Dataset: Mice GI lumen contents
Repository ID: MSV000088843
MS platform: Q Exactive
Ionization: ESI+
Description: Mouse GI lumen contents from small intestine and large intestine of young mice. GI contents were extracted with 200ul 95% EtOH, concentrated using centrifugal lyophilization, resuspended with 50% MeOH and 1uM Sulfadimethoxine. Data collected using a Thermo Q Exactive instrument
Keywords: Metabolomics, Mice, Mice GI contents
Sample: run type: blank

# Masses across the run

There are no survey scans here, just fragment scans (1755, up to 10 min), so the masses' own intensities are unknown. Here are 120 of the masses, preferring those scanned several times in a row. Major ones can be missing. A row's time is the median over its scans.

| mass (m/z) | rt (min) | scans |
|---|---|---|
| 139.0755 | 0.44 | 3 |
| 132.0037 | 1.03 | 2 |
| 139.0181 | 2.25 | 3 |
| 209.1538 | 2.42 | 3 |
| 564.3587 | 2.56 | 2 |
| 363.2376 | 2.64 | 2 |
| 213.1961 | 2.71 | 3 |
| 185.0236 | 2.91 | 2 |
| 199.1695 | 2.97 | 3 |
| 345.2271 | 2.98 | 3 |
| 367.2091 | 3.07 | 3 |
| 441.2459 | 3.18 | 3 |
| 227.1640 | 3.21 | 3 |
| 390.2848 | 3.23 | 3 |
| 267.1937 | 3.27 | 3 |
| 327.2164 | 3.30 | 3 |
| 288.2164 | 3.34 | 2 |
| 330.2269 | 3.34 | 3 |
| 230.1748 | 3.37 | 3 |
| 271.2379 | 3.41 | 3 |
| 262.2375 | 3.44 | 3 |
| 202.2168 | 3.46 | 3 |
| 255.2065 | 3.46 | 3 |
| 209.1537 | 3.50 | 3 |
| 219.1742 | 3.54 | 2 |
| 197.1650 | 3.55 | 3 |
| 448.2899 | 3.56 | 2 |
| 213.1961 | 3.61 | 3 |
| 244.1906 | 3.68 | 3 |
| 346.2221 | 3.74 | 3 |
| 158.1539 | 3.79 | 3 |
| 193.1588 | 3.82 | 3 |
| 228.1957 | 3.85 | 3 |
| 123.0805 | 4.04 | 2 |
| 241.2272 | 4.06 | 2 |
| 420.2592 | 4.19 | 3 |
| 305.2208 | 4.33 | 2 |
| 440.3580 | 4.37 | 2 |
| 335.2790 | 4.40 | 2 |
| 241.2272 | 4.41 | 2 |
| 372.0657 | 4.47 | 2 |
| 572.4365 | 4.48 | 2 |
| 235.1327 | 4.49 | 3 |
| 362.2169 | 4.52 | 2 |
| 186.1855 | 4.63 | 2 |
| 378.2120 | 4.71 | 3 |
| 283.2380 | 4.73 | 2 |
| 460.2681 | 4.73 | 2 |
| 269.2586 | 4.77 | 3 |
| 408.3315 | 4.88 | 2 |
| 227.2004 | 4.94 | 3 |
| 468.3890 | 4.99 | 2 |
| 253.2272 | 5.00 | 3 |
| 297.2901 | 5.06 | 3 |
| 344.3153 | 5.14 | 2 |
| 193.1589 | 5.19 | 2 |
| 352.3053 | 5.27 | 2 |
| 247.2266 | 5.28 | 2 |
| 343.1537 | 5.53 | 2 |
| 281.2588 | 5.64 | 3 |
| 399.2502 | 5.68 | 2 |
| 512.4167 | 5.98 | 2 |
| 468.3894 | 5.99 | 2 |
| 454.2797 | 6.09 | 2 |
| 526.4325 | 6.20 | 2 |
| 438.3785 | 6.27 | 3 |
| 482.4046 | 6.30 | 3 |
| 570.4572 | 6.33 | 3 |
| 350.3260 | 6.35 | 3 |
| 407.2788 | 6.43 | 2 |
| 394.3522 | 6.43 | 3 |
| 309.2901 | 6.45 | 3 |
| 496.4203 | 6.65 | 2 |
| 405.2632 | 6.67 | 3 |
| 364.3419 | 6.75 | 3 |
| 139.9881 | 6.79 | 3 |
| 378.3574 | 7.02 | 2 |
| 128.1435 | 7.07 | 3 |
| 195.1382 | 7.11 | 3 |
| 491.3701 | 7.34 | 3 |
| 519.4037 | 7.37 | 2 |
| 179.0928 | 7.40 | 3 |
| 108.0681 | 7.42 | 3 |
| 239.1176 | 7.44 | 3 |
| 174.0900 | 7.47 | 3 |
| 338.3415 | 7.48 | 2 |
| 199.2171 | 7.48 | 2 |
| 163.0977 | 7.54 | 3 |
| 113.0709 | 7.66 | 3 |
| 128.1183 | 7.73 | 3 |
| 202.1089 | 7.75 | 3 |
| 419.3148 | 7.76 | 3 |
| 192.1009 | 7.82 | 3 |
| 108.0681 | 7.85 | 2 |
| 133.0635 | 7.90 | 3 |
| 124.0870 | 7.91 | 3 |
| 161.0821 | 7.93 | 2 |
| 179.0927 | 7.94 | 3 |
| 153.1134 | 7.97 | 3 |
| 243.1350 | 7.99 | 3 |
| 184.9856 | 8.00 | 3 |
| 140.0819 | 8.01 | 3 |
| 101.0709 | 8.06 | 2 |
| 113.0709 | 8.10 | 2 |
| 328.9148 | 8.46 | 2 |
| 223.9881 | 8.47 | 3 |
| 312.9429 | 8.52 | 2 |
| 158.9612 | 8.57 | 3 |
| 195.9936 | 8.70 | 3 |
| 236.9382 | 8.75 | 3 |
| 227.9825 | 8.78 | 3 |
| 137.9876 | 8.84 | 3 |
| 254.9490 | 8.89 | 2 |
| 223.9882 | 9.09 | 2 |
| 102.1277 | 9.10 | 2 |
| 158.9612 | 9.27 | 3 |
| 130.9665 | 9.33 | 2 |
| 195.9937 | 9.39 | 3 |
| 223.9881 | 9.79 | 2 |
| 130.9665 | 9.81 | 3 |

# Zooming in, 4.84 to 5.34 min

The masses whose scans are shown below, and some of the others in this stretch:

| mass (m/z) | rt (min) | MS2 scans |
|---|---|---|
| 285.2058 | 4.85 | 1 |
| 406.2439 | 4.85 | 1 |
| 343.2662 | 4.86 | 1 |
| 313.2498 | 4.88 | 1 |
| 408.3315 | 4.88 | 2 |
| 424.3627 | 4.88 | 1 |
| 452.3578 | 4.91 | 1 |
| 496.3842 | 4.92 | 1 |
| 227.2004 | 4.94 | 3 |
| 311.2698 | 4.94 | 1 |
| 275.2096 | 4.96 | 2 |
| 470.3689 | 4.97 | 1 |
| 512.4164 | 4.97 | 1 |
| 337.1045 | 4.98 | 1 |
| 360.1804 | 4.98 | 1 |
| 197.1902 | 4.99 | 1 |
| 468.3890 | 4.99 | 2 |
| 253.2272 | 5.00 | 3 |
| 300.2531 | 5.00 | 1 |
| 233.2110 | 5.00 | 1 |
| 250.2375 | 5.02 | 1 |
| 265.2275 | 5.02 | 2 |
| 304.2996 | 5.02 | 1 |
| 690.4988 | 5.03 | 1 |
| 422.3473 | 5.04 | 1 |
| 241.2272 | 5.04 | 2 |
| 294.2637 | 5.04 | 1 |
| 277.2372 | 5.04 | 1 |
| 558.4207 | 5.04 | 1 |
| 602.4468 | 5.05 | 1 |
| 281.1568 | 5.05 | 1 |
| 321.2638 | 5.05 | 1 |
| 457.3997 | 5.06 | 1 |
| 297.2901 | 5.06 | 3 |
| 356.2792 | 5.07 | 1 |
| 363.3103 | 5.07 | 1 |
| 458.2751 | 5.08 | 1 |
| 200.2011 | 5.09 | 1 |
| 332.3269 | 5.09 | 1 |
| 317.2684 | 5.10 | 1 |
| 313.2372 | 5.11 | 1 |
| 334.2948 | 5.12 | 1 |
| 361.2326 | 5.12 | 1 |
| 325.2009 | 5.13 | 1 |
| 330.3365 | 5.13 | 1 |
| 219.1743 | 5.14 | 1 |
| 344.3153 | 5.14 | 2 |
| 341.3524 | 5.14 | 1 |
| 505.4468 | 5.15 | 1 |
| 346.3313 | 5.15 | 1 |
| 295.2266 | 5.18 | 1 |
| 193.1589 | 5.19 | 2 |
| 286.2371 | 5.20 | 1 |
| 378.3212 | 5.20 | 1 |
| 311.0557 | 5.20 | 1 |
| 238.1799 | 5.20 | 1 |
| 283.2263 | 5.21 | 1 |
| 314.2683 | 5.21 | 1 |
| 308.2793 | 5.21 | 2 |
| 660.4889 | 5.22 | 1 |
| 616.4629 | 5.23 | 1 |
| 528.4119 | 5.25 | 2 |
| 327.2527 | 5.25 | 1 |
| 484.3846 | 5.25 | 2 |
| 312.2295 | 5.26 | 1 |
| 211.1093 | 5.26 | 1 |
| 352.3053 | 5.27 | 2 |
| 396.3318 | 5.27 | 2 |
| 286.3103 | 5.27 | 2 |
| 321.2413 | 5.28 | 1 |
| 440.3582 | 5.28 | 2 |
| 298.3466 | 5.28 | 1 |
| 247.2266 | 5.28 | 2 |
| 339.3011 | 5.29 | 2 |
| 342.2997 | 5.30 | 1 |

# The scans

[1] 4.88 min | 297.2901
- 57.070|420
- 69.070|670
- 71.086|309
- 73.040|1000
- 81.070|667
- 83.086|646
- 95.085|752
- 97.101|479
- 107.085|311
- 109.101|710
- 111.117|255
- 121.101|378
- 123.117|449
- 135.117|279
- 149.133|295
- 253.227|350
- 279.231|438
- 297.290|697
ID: [M+H]+ of C18H36N2O; a weak lead is [(Z)-heptadec-8-enyl]urea, CCCCCCCCC=CCCCCCCCNC(N)=O or something close to it. (p = 0.63).
Peak assignments:
297.290 C18H37N2O+ precursor
253.227 C15H29N2O+ (loss of C3H8)
149.133 C11H17+
135.117 C10H15+
111.117 C8H15+ (loss of C10H22N2O)
109.101 C8H13+ (loss of C10H24N2O)
107.085 C8H11+
97.101 C7H13+
95.085 C7H11+
83.086 C6H11+
81.070 C6H9+
73.040 C2H5N2O+
71.086 C5H11+
69.070 C5H9+
57.070 C4H9+

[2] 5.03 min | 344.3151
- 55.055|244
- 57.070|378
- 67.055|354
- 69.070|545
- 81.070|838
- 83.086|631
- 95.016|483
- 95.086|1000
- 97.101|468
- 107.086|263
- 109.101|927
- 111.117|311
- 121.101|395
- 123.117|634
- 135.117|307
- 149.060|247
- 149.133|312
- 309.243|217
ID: Ion formula probably C20H42NO3+. (p = 0.78).
Peak assignments:
149.133 C11H17+
135.117 C10H15+
111.117 C8H15+
109.101 C8H13+
107.086 C8H11+
97.101 C7H13+
95.086 C7H11+
83.086 C6H11+
81.070 C6H9+
69.070 C5H9+
67.055 C5H7+
57.070 C4H9+
55.055 C4H7+

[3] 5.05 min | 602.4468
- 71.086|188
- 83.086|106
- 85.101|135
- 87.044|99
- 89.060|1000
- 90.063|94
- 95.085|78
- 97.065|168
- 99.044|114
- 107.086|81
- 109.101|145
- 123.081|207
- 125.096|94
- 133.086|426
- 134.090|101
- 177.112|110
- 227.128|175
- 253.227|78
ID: [M+NH4]+ of C29H60O11; a weak lead is CCCCCCCCCOCCOCCOCCOCCOCCOCCOCCOCCOCCOCCO or something close to it. (p = 0.51). Likely class: Organooxygen compounds.
Peak assignments:
227.128 C12H19O4+
177.112 C8H17O4+
133.086 C6H13O3+
125.096 C8H13O+
123.081 C8H11O+
109.101 C8H13+
107.086 C8H11+
99.044 C5H7O2+
97.065 C6H9O+
95.085 C7H11+
89.060 C4H9O2+
87.044 C4H7O2+
85.101 C6H13+
83.086 C6H11+
71.086 C5H11+
Chance of each structure for C29H60O11 [M+NH4]+:
CCCCCCCCCOCCOCCOCCOCCOCCOCCOCCOCCOCCOCCO, p=0.38
other, p=0.62

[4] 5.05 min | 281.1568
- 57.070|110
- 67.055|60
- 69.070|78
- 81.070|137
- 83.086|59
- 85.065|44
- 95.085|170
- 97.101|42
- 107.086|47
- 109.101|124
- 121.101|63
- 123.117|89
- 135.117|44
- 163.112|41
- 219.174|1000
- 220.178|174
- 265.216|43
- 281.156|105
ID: Ranked ion formulas (unconfirmed): C16H25O2S+ 0.66. If C16H25O2S+: assigned product ions: 219.174 C15H23O+, 163.112 C11H15O+, 135.117 C10H15+, 109.101 C8H13+, 107.086 C8H11+, 97.101 C7H13+, 95.085 C7H11+, 85.065 C5H9O+, 83.086 C6H11+, 81.070 C6H9+, 69.070 C5H9+, 67.055 C5H7+, 57.070 C4H9+.

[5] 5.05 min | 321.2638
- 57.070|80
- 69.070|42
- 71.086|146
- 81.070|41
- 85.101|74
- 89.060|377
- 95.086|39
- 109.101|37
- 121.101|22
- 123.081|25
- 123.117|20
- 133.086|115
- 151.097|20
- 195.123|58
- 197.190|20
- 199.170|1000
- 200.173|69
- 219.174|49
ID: The ion is C17H37O5+. Some main peaks are unassigned, so the spectrum may be mixed.

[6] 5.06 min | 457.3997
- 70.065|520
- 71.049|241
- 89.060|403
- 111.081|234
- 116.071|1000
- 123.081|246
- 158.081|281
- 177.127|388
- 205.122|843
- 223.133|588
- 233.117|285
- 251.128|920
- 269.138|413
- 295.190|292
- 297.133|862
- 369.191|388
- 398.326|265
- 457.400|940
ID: Precursor loses C3H9N to 398.326. Small ions: 158.081 C7H12NO3+, 123.081 C8H11O+, 116.071 C5H10NO2+, 111.081 C7H11O+, 89.060 C4H9O2+, 71.049 C4H7O+, 70.065 C4H8N+. Often a marker: 89.060 (polyethylene glycol unit), 70.065 (proline immonium); isomers are possible.

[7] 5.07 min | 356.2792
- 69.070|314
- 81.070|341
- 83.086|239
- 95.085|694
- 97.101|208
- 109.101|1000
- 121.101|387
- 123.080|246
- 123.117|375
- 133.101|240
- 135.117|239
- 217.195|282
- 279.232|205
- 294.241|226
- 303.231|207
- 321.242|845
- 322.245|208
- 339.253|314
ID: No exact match. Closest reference: Neodihydroprotolichesterinic acid, CC1C(=O)OC(CCCCCCCCCC(C)(C)C)C1C(=O)O ([M+NH4]+ 344.2795), shifted by +12.0000 (+C). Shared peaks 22, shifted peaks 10. Likely C20H34O4, observed as [M+NH4]+. The scaffold is a hypothesis.
Peak assignments:
339.253 C20H35O4+ (loss of NH3)
321.242 C20H33O3+ (loss of H2O + NH3)
303.231 C20H31O2+ (loss of 2 H2O + NH3)
135.117 C10H15+
133.101 C10H13+
123.080 C8H11O+
109.101 C8H13+
97.101 C7H13+
95.085 C7H11+
83.086 C6H11+
81.070 C6H9+
69.070 C5H9+

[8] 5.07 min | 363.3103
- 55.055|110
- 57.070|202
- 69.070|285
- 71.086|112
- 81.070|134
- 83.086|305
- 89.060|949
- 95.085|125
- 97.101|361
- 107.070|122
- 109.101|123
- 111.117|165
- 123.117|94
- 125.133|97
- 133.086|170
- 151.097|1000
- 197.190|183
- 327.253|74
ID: Likely formula C20H42O5 ([M+H]+, ion C20H43O5+). (p = 0.97).
Peak assignments:
197.190 C13H25O+
151.097 C6H15O4+
125.133 C9H17+
111.117 C8H15+
109.101 C8H13+
107.070 C4H11O3+
97.101 C7H13+
95.085 C7H11+
83.086 C6H11+
81.070 C6H9+
71.086 C5H11+
69.070 C5H9+
57.070 C4H9+
55.055 C4H7+

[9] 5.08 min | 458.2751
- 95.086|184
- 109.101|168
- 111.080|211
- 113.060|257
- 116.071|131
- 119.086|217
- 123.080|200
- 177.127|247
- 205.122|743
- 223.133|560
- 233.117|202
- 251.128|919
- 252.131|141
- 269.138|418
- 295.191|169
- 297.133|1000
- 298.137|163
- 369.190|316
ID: Ranked ion formulas (unconfirmed): C23H40NO8+ 0.72. If C23H40NO8+: peaks explained: 369.190 C19H29O7+, 297.133 C15H21O6+, 295.191 C17H27O4+, 269.138 C14H21O5+, 251.128 C14H19O4+, 233.117 C14H17O3+, 223.133 C13H19O3+, 205.122 C13H17O2+, 177.127 C12H17O+, 123.080 C8H11O+, 119.086 C9H11+, 113.060 C6H9O2+, 111.080 C7H11O+, 109.101 C8H13+, 95.086 C7H11+.

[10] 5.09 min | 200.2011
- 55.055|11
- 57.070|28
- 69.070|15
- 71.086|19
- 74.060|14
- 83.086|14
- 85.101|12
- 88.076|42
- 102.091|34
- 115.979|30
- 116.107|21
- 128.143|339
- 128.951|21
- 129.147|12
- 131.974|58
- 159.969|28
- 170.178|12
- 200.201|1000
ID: Likely formula C12H25NO ([M+H]+, ion C12H26NO+). (p = 0.91).
Peak assignments:
200.201 C12H26NO+ precursor
128.143 C8H18N+ (loss of C4H8O)
116.107 C6H14NO+ (loss of C6H12)
102.091 C5H12NO+ (loss of C7H14)
88.076 C4H10NO+ (loss of C8H16)
83.086 C6H11+ (loss of C6H15NO)
74.060 C3H8NO+ (loss of C9H18)
71.086 C5H11+ (loss of C7H15NO)
69.070 C5H9+ (loss of C7H17NO)
57.070 C4H9+ (loss of C8H17NO)

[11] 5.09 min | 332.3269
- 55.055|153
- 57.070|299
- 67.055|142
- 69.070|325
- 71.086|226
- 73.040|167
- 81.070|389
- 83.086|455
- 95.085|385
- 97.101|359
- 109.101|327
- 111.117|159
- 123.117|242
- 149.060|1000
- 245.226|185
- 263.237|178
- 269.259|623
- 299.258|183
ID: Small ions: 111.117 C8H15+, 109.101 C8H13+, 97.101 C7H13+, 95.085 C7H11+, 83.086 C6H11+, 81.070 C6H9+, 73.040 C2H5N2O+, 71.086 C5H11+, 69.070 C5H9+, 67.055 C5H7+, 57.070 C4H9+, 55.055 C4H7+. Ranked ion formulas (unconfirmed): C18H42N3O2+ 0.13.

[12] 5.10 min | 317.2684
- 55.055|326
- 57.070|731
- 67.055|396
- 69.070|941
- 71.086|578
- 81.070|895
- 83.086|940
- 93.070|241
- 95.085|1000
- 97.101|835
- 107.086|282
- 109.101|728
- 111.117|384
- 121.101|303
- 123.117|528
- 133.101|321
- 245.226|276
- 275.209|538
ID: C18H36O4, [M+H]+: 9,10-Dihydroxystearic acid or an isomer (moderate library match). CCCCCCCCC(O)C(O)CCCCCCCC(=O)O Chain isomers are possible. Class: Lipids and lipid-like molecules / Fatty Acyls.
Peak assignments:
109.101 C8H13+
97.101 C7H13+
95.085 C7H11+
83.086 C6H11+
81.070 C6H9+
71.086 C5H11+
69.070 C5H9+
67.055 C5H7+
57.070 C4H9+
55.055 C4H7+

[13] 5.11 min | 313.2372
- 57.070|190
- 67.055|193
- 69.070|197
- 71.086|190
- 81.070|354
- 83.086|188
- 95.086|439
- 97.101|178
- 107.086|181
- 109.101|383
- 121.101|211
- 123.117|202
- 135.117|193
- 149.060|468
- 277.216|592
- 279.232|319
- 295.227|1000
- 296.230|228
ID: Tentatively the lipid FA 18:2;O2 (C18H32O4, [M+H]+). (p = 0.60).
Peak assignments:
295.227 C18H31O3+ (loss of H2O)
277.216 C18H29O2+ (loss of 2 H2O)
149.060 C9H9O2+
135.117 C10H15+ (loss of C8H18O4)
109.101 C8H13+
107.086 C8H11+
97.101 C7H13+
95.086 C7H11+
83.086 C6H11+
81.070 C6H9+
71.086 C5H11+
69.070 C5H9+
67.055 C5H7+
57.070 C4H9+

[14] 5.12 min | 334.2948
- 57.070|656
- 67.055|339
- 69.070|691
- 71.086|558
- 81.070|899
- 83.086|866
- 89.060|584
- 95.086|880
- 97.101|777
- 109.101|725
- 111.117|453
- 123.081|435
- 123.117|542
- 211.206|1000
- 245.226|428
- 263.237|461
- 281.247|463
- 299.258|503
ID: Elutes with scan 12, and together they fit one molecule, C18H36O4, as [M+H]+ there and [M+NH4]+ here. The ion is then C18H40NO4+.
Peak assignments:
299.258 C18H35O3+ (loss of H2O + NH3)
281.247 C18H33O2+ (loss of 2 H2O + NH3)
263.237 C18H31O+
245.226 C18H29+
123.081 C8H11O+
111.117 C8H15+
109.101 C8H13+
97.101 C7H13+
95.086 C7H11+
83.086 C6H11+
81.070 C6H9+
71.086 C5H11+
69.070 C5H9+
67.055 C5H7+
57.070 C4H9+

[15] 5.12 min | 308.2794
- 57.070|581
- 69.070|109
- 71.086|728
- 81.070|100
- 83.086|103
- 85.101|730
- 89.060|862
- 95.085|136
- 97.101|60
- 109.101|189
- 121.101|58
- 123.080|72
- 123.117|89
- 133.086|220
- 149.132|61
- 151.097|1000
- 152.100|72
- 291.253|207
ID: Likely formula C16H34O4 ([M+NH4]+, ion C16H38NO4+). (p = 0.94). Likely class: Organooxygen compounds.
Peak assignments:
291.253 C16H35O4+ (loss of NH3)
151.097 C6H15O4+ (loss of C10H23N)
149.132 C11H17+
123.080 C8H11O+
109.101 C8H13+
97.101 C7H13+
95.085 C7H11+
85.101 C6H13+
83.086 C6H11+
81.070 C6H9+
71.086 C5H11+
69.070 C5H9+
57.070 C4H9+
Chance of each structure for C16H34O4 [M+NH4]+:
2-[2-(2-decoxyethoxy)ethoxy]ethanol, CCCCCCCCCCOCCOCCOCCO, p=0.49
2-[2-[2-(8-methylnonoxy)ethoxy]ethoxy]ethanol, CC(C)CCCCCCCOCCOCCOCCO, p=0.14
2-[2-[2-(3-methylnonoxy)ethoxy]ethoxy]ethanol, CCCCCCC(C)CCOCCOCCOCCO, p=0.06
2-[2-[2-(7-methylnonoxy)ethoxy]ethoxy]ethanol, CCC(C)CCCCCCOCCOCCOCCO, p=0.04
other, p=0.27

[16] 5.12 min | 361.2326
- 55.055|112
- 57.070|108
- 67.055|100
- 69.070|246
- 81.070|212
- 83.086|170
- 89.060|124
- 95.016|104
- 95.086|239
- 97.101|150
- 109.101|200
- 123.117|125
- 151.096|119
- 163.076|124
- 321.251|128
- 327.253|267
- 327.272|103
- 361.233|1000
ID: Comes out with scan 12, and together they fit one molecule, C18H36O4, as [M+H]+ there and [M+2Na-H]+ here. Going by this scan only: Small ions: 151.096 C6H15O4+, 109.101 C8H13+, 97.101 C7H13+, 95.086 C7H11+, 89.060 C4H9O2+, 83.086 C6H11+, 81.070 C6H9+, 69.070 C5H9+, 67.055 C5H7+, 57.070 C4H9+, 55.055 C4H7+. Often a marker: 89.060 (polyethylene glycol unit); isomers are possible.

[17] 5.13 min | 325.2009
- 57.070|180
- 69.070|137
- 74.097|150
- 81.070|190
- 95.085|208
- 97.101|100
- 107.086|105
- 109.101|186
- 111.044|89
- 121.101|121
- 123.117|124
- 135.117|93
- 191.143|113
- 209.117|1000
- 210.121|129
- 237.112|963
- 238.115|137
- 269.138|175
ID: Ion formula probably C18H29O5+. (p = 0.55).
Peak assignments:
269.138 C14H21O5+ (loss of C4H8)
237.112 C13H17O4+ (loss of C5H12O)
209.117 C12H17O3+ (loss of C6H12O2)
191.143 C13H19O+ (loss of C5H10O4)
135.117 C10H15+ (loss of C8H14O5)
111.044 C6H7O2+
109.101 C8H13+
107.086 C8H11+
97.101 C7H13+
95.085 C7H11+
81.070 C6H9+
69.070 C5H9+
57.070 C4H9+
Chance of each structure for C18H28O5 [M+H]+:
Hymeglusin, CC(=CC(=O)O)C=C(C)CC(C)CCCCC1OC(=O)C1CO, p=0.15
other, p=0.85

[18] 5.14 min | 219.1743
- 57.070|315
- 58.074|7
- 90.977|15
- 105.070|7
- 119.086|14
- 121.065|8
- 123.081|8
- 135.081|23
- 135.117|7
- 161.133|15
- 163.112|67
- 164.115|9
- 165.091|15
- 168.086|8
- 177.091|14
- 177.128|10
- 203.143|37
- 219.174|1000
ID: Likely formula C15H22O ([M+H]+, ion C15H23O+). (p = 0.93).
Peak assignments:
219.174 C15H23O+ precursor
203.143 C14H19O+ (loss of CH4)
163.112 C11H15O+ (loss of C4H8)
161.133 C12H17+ (loss of C3H6O)
135.081 C9H11O+ (loss of C6H12)
119.086 C9H11+ (loss of C6H12O)
57.070 C4H9+ (loss of C11H14O)
Chance of each structure:
3,5-Di-tert-butylbenzaldehyde, CC(C)(C)c1cc(C=O)cc(C(C)(C)C)c1 as [M+H]+, p=0.20
3,5-Di-tert-butyl-4-hydroxybenzyl alcohol, CC(C)(C)c1cc(CO)cc(C(C)(C)C)c1O as [M+H-H2O]+, p=0.05
other, p=0.75

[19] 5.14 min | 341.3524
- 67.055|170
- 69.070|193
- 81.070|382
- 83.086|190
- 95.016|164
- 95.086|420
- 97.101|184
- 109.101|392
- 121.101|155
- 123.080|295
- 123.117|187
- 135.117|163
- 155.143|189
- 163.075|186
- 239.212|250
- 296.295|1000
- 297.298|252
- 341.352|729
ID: Ion formula probably C21H45N2O+. The call may need more than this one scan. (p = 0.65).
Peak assignments:
341.352 C21H45N2O+ precursor
296.295 C19H38NO+ (loss of C2H7N)
155.143 C10H19O+ (loss of C11H26N2)
135.117 C10H15+
123.080 C8H11O+
109.101 C8H13+
97.101 C7H13+
95.086 C7H11+
83.086 C6H11+
81.070 C6H9+
69.070 C5H9+
67.055 C5H7+
Chance of each structure for C21H44N2O [M+H]+:
N-[3-(dimethylamino)propyl]hexadecanamide, CCCCCCCCCCCCCCCC(=O)NCCCN(C)C, p=0.41
other, p=0.59

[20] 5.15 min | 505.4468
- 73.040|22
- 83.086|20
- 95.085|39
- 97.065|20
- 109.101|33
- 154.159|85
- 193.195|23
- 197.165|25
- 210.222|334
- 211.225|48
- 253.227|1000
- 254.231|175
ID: Possibly a dimer of the ion at 253.227. Small ions: 154.159 C10H20N+. Ranked ion formulas (unconfirmed): C30H57N4O2+ 0.25.

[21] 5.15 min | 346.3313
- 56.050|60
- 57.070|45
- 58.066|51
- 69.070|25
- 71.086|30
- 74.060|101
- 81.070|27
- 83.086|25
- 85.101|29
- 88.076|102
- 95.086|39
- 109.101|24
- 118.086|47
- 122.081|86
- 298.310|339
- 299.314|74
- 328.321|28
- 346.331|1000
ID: The ion is C20H44NO3+. (p = 0.97).
Peak assignments:
346.331 C20H44NO3+ precursor
328.321 C20H42NO2+ (loss of H2O)
298.310 C19H40NO+ (loss of CH4O2)
122.081 C4H12NO3+
118.086 C5H12NO2+
109.101 C8H13+
95.086 C7H11+
88.076 C4H10NO+
85.101 C6H13+
83.086 C6H11+
81.070 C6H9+
74.060 C3H8NO+
71.086 C5H11+
69.070 C5H9+
58.066 C3H8N+
57.070 C4H9+
56.050 C3H6N+

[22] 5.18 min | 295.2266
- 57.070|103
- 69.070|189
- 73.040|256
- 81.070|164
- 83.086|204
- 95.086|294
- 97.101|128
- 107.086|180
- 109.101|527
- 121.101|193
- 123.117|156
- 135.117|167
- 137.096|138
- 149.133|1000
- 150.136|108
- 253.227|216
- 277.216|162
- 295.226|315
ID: Appears at about the same time as scan 13, and the two masses fit one molecule, C18H32O4, as [M+H]+ there and [M+H-H2O]+ here. The ion is then C18H31O3+.
Peak assignments:
295.226 C18H31O3+ precursor
277.216 C18H29O2+ (loss of H2O)
149.133 C11H17+ (loss of C7H14O3)
137.096 C9H13O+ (loss of C9H18O2)
135.117 C10H15+ (loss of C8H16O3)
109.101 C8H13+ (loss of C10H18O3)
107.086 C8H11+ (loss of C10H20O3)
97.101 C7H13+ (loss of C11H18O3)
95.086 C7H11+
83.086 C6H11+
81.070 C6H9+
69.070 C5H9+
57.070 C4H9+

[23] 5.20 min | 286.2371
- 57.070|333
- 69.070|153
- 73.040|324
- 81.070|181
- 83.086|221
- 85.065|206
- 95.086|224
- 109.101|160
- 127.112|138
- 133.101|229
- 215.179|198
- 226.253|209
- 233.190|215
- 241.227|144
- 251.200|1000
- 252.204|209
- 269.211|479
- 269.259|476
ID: The ion is C16H32NO3+. (p = 0.96).
Peak assignments:
269.211 C16H29O3+ (loss of NH3)
251.200 C16H27O2+ (loss of H2O + NH3)
233.190 C16H25O+ (loss of 2 H2O + NH3)
215.179 C16H23+
133.101 C10H13+
127.112 C8H15O+ (loss of C8H17NO2)
109.101 C8H13+ (loss of C8H19NO3)
95.086 C7H11+ (loss of C9H21NO3)
85.065 C5H9O+
83.086 C6H11+
81.070 C6H9+
69.070 C5H9+
57.070 C4H9+

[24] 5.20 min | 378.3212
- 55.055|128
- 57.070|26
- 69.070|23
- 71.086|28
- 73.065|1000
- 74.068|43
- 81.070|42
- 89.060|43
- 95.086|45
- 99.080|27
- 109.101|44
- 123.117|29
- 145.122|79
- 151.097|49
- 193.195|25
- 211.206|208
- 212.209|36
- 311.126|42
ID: Likely formula C20H40O5 ([M+NH4]+, ion C20H44NO5+). (p = 0.88). Likely class: Organooxygen compounds.
Peak assignments:
151.097 C6H15O4+
145.122 C8H17O2+
109.101 C8H13+
95.086 C7H11+
81.070 C6H9+
73.065 C4H9O+
55.055 C4H7+

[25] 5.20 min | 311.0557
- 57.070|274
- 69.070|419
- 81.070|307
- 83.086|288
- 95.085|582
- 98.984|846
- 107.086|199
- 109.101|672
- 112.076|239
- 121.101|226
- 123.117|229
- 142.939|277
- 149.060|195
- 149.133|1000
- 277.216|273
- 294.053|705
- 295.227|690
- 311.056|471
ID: Ion formula probably C12H16NaO6S+. (p = 0.54).
Peak assignments:
311.056 C12H16NaO6S+ precursor
294.053 C12H15NaO5S+•
149.060 C9H9O2+ (loss of C3H7NaO4S)
109.101 C8H13+
107.086 C8H11+
95.085 C7H11+
83.086 C6H11+
81.070 C6H9+
69.070 C5H9+
57.070 C4H9+
Chance of each structure for C12H16O6S [M+Na]+:
OCC1OC(Sc2ccc(O)cc2)C(O)C(O)C1O, p=0.41
other, p=0.59

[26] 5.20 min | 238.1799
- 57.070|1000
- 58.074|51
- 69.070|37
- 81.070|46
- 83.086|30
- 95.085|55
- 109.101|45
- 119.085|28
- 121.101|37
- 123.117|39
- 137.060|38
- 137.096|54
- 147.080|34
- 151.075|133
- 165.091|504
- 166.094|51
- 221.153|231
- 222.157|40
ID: [M+NH4]+ of C14H20O2; best candidate, uncertain: 2,6-Di-tert-butyl-1,4-benzoquinone, CC(C)(C)C1=CC(=O)C=C(C(C)(C)C)C1=O. (p = 0.60).
Peak assignments:
221.153 C14H21O2+ (loss of NH3)
165.091 C10H13O2+ (loss of C4H11N)
151.075 C9H11O2+ (loss of C5H13N)
137.096 C9H13O+ (loss of C5H11NO)
109.101 C8H13+ (loss of C6H11NO2)
95.085 C7H11+ (loss of C7H13NO2)
81.070 C6H9+ (loss of C8H15NO2)
57.070 C4H9+ (loss of C10H15NO2)
Chance of each structure for C14H20O2 [M+NH4]+:
2,6-Di-tert-butyl-1,4-benzoquinone, CC(C)(C)C1=CC(=O)C=C(C(C)(C)C)C1=O, p=0.60
CC(C)(C)C1=CC(=O)C(C(C)(C)C)=CC1=O, p=0.12
other, p=0.28

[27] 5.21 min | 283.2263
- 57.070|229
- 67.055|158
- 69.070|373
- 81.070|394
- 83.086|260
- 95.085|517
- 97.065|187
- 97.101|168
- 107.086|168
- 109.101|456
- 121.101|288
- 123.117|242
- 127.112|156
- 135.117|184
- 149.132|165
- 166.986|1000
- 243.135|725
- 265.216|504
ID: Likely formula C17H30O3 ([M+H]+, ion C17H31O3+). (p = 0.80).
Peak assignments:
265.216 C17H29O2+ (loss of H2O)
149.132 C11H17+ (loss of C6H14O3)
135.117 C10H15+ (loss of C7H16O3)
127.112 C8H15O+ (loss of C9H16O2)
109.101 C8H13+ (loss of C9H18O3)
107.086 C8H11+ (loss of C9H20O3)
97.101 C7H13+ (loss of C10H18O3)
97.065 C6H9O+ (loss of C11H22O2)
95.085 C7H11+ (loss of C10H20O3)
83.086 C6H11+
81.070 C6H9+
69.070 C5H9+
67.055 C5H7+
57.070 C4H9+

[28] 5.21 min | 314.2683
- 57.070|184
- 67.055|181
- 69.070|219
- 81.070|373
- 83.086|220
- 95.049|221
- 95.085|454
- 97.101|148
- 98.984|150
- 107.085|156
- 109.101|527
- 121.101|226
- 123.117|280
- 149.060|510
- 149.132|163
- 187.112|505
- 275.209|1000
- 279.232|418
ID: Likely formula C18H32O3 ([M+NH4]+, ion C18H36NO3+). (p = 0.75).
Peak assignments:
279.232 C18H31O2+ (loss of H2O + NH3)
149.132 C11H17+
109.101 C8H13+
107.085 C8H11+
97.101 C7H13+
95.085 C7H11+
95.049 C6H7O+
83.086 C6H11+
81.070 C6H9+
69.070 C5H9+
67.055 C5H7+
57.070 C4H9+

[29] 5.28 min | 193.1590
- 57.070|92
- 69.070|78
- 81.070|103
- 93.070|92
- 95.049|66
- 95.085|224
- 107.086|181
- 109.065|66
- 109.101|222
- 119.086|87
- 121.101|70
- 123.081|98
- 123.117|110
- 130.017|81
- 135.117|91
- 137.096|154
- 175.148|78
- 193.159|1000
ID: Likely formula C13H20O ([M+H]+, ion C13H21O+). (p = 0.78).
Peak assignments:
193.159 C13H21O+ precursor
175.148 C13H19+ (loss of H2O)
137.096 C9H13O+ (loss of C4H8)
135.117 C10H15+ (loss of C3H6O)
123.081 C8H11O+ (loss of C5H10)
119.086 C9H11+ (loss of C4H10O)
109.101 C8H13+ (loss of C5H8O)
109.065 C7H9O+ (loss of C6H12)
107.086 C8H11+ (loss of C5H10O)
95.085 C7H11+ (loss of C6H10O)
95.049 C6H7O+ (loss of C7H14)
93.070 C7H9+ (loss of C6H12O)
81.070 C6H9+ (loss of C7H12O)
69.070 C5H9+ (loss of C8H12O)
57.070 C4H9+ (loss of C9H12O)
Chance of each structure for C13H20O [M+H]+:
beta-ionone, CC(=O)C=CC1=C(C)CCCC1(C)C, p=0.29
2-methyl-3-(2,6,6-trimethylcyclohex-2-en-1-yl)prop-2-enal, CC(C=O)=CC1C(C)=CCCC1(C)C, p=0.04
3a,6-dimethyl-6a-propan-2-yl-3,4-dihydro-1H-pentalen-2-one, CC1=CCC2(C)CC(=O)CC12C(C)C, p=0.04
CC(C)=C1CCC2(C)CC(=O)CC12C, p=0.03
other, p=0.60

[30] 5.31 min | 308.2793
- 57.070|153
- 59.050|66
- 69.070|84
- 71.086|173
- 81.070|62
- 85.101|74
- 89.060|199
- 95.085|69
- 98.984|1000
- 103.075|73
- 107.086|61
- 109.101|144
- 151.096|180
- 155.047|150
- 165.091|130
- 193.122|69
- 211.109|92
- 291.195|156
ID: Ion formula probably C16H38NO4+. Another ion of the same compound would help confirm this. Some main peaks are unassigned, so the spectrum may be mixed.

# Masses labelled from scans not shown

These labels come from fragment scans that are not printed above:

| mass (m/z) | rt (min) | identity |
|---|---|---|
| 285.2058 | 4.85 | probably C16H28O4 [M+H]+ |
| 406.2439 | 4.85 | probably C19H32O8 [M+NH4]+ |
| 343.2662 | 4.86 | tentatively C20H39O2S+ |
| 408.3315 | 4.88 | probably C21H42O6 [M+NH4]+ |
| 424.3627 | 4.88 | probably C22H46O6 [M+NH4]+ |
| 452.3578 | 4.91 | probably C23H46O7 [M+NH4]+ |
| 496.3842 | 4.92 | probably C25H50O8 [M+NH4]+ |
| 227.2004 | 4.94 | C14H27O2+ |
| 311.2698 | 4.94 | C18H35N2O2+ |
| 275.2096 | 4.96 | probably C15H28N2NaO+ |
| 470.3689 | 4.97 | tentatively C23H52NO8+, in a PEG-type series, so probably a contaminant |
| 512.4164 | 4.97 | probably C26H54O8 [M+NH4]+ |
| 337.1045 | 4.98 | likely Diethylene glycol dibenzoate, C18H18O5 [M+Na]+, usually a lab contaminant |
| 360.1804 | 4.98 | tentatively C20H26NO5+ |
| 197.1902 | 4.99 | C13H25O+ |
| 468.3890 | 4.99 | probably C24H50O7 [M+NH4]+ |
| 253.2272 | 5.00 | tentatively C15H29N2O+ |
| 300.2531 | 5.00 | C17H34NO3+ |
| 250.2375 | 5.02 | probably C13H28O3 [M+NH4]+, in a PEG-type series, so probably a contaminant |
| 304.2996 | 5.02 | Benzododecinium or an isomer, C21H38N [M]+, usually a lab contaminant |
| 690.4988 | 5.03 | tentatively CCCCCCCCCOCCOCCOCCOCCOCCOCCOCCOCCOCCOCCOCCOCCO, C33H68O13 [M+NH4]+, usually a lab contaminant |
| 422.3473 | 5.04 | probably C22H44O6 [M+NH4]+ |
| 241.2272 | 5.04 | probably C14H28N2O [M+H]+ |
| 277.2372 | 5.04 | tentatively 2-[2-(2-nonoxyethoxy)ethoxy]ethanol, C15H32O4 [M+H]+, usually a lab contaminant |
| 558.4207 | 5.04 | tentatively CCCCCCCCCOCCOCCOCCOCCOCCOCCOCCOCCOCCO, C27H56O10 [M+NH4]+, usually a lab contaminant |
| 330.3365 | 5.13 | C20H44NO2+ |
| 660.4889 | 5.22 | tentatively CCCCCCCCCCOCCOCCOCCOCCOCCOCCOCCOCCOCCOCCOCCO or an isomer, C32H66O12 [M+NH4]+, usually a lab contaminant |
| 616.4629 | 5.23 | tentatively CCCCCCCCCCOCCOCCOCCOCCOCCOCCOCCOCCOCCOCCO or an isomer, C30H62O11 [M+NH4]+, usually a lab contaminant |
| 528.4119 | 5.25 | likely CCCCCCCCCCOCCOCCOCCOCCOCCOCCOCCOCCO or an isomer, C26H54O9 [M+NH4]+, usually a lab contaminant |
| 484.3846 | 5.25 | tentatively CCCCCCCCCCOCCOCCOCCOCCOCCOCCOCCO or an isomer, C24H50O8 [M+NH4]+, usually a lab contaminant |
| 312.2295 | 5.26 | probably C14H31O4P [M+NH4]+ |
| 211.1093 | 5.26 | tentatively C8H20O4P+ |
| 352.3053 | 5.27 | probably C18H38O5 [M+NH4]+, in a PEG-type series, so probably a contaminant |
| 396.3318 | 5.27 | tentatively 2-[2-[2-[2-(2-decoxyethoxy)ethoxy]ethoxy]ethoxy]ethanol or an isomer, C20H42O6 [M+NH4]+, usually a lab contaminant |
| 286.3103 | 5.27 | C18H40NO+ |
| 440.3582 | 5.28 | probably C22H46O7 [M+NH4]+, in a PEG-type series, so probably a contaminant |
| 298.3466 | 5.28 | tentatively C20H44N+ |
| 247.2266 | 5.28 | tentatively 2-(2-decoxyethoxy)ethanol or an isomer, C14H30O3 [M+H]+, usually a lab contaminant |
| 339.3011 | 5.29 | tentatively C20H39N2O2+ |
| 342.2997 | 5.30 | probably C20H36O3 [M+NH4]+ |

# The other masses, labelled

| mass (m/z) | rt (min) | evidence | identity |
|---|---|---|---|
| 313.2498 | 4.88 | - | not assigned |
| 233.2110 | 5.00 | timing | probably [M+H]+ of the molecule that gives 250.2375 (C13H28O3), in a PEG-type series, so probably a contaminant |
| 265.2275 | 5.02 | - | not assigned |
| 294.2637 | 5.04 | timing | probably [M+NH4]+ of the molecule that gives 277.2372 (tentatively 2-[2-(2-nonoxyethoxy)ethoxy]ethanol), usually a lab contaminant |
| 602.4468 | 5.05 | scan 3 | tentatively CCCCCCCCCOCCOCCOCCOCCOCCOCCOCCOCCOCCOCCO or an isomer, C29H60O11 [M+NH4]+, usually a lab contaminant |
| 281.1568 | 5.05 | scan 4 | not assigned |
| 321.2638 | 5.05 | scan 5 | probably C17H37O5+ (the spectrum may be mixed) |
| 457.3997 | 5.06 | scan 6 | not assigned |
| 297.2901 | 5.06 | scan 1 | tentatively [(Z)-heptadec-8-enyl]urea or an isomer, C18H36N2O [M+H]+ |
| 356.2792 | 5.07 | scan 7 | probably C20H34O4 [M+NH4]+ |
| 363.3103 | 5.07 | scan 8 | probably C20H42O5 [M+H]+ |
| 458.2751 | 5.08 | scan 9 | not assigned |
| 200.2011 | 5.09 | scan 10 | probably C12H25NO [M+H]+ |
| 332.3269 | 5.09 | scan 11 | not assigned |
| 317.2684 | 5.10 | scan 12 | tentatively 9,10-Dihydroxystearic acid or an isomer, C18H36O4 [M+H]+ |
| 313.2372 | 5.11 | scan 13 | tentatively FA 18:2;O2, C18H32O4 [M+H]+ |
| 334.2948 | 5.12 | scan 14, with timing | probably [M+NH4]+ of the molecule that gives 317.2684 (tentatively 9,10-Dihydroxystearic acid or an isomer) |
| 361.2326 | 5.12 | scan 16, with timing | probably [M+2Na-H]+ of the molecule that gives 317.2684 (tentatively 9,10-Dihydroxystearic acid or an isomer) |
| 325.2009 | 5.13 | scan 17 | tentatively C18H29O5+ |
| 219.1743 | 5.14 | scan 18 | probably C15H22O [M+H]+ |
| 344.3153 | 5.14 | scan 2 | tentatively C20H42NO3+ |
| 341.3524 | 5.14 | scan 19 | tentatively C21H45N2O+ |
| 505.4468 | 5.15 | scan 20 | not assigned |
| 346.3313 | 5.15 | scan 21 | C20H44NO3+ |
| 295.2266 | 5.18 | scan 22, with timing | probably [M+H-H2O]+ of the molecule that gives 313.2372 (tentatively FA 18:2;O2) |
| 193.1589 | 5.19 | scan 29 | probably C13H20O [M+H]+ |
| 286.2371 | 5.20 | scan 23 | C16H32NO3+ |
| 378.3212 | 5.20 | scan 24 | probably C20H40O5 [M+NH4]+ |
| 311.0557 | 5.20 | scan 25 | tentatively C12H16NaO6S+ |
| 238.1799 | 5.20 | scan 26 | tentatively 2,6-Di-tert-butyl-1,4-benzoquinone, C14H20O2 [M+NH4]+, usually a lab contaminant |
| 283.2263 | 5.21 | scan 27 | probably C17H30O3 [M+H]+ |
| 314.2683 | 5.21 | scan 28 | probably C18H32O3 [M+NH4]+ |
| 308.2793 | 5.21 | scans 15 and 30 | probably C16H34O4 [M+NH4]+, in a PEG-type series, so probably a contaminant |
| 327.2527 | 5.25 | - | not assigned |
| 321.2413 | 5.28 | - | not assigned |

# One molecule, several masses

- At 5.02 min, 2 masses probably come from one molecule, C13H28O3, in a PEG-type series, so probably a contaminant: 250.2375 [M+NH4]+ and 233.2110 [M+H]+.
- At 5.04 min, 2 masses probably come from one molecule, tentatively 2-[2-(2-nonoxyethoxy)ethoxy]ethanol (C15H32O4), usually a lab contaminant: 277.2372 [M+H]+ and 294.2637 [M+NH4]+.
- At 5.10 min, 3 masses probably come from one molecule, tentatively 9,10-Dihydroxystearic acid or an isomer (C18H36O4): 317.2684 [M+H]+, 334.2948 [M+NH4]+ and 361.2326 [M+2Na-H]+.
- At 5.11 min, 2 masses probably come from one molecule, tentatively FA 18:2;O2 (C18H32O4): 313.2372 [M+H]+ and 295.2266 [M+H-H2O]+.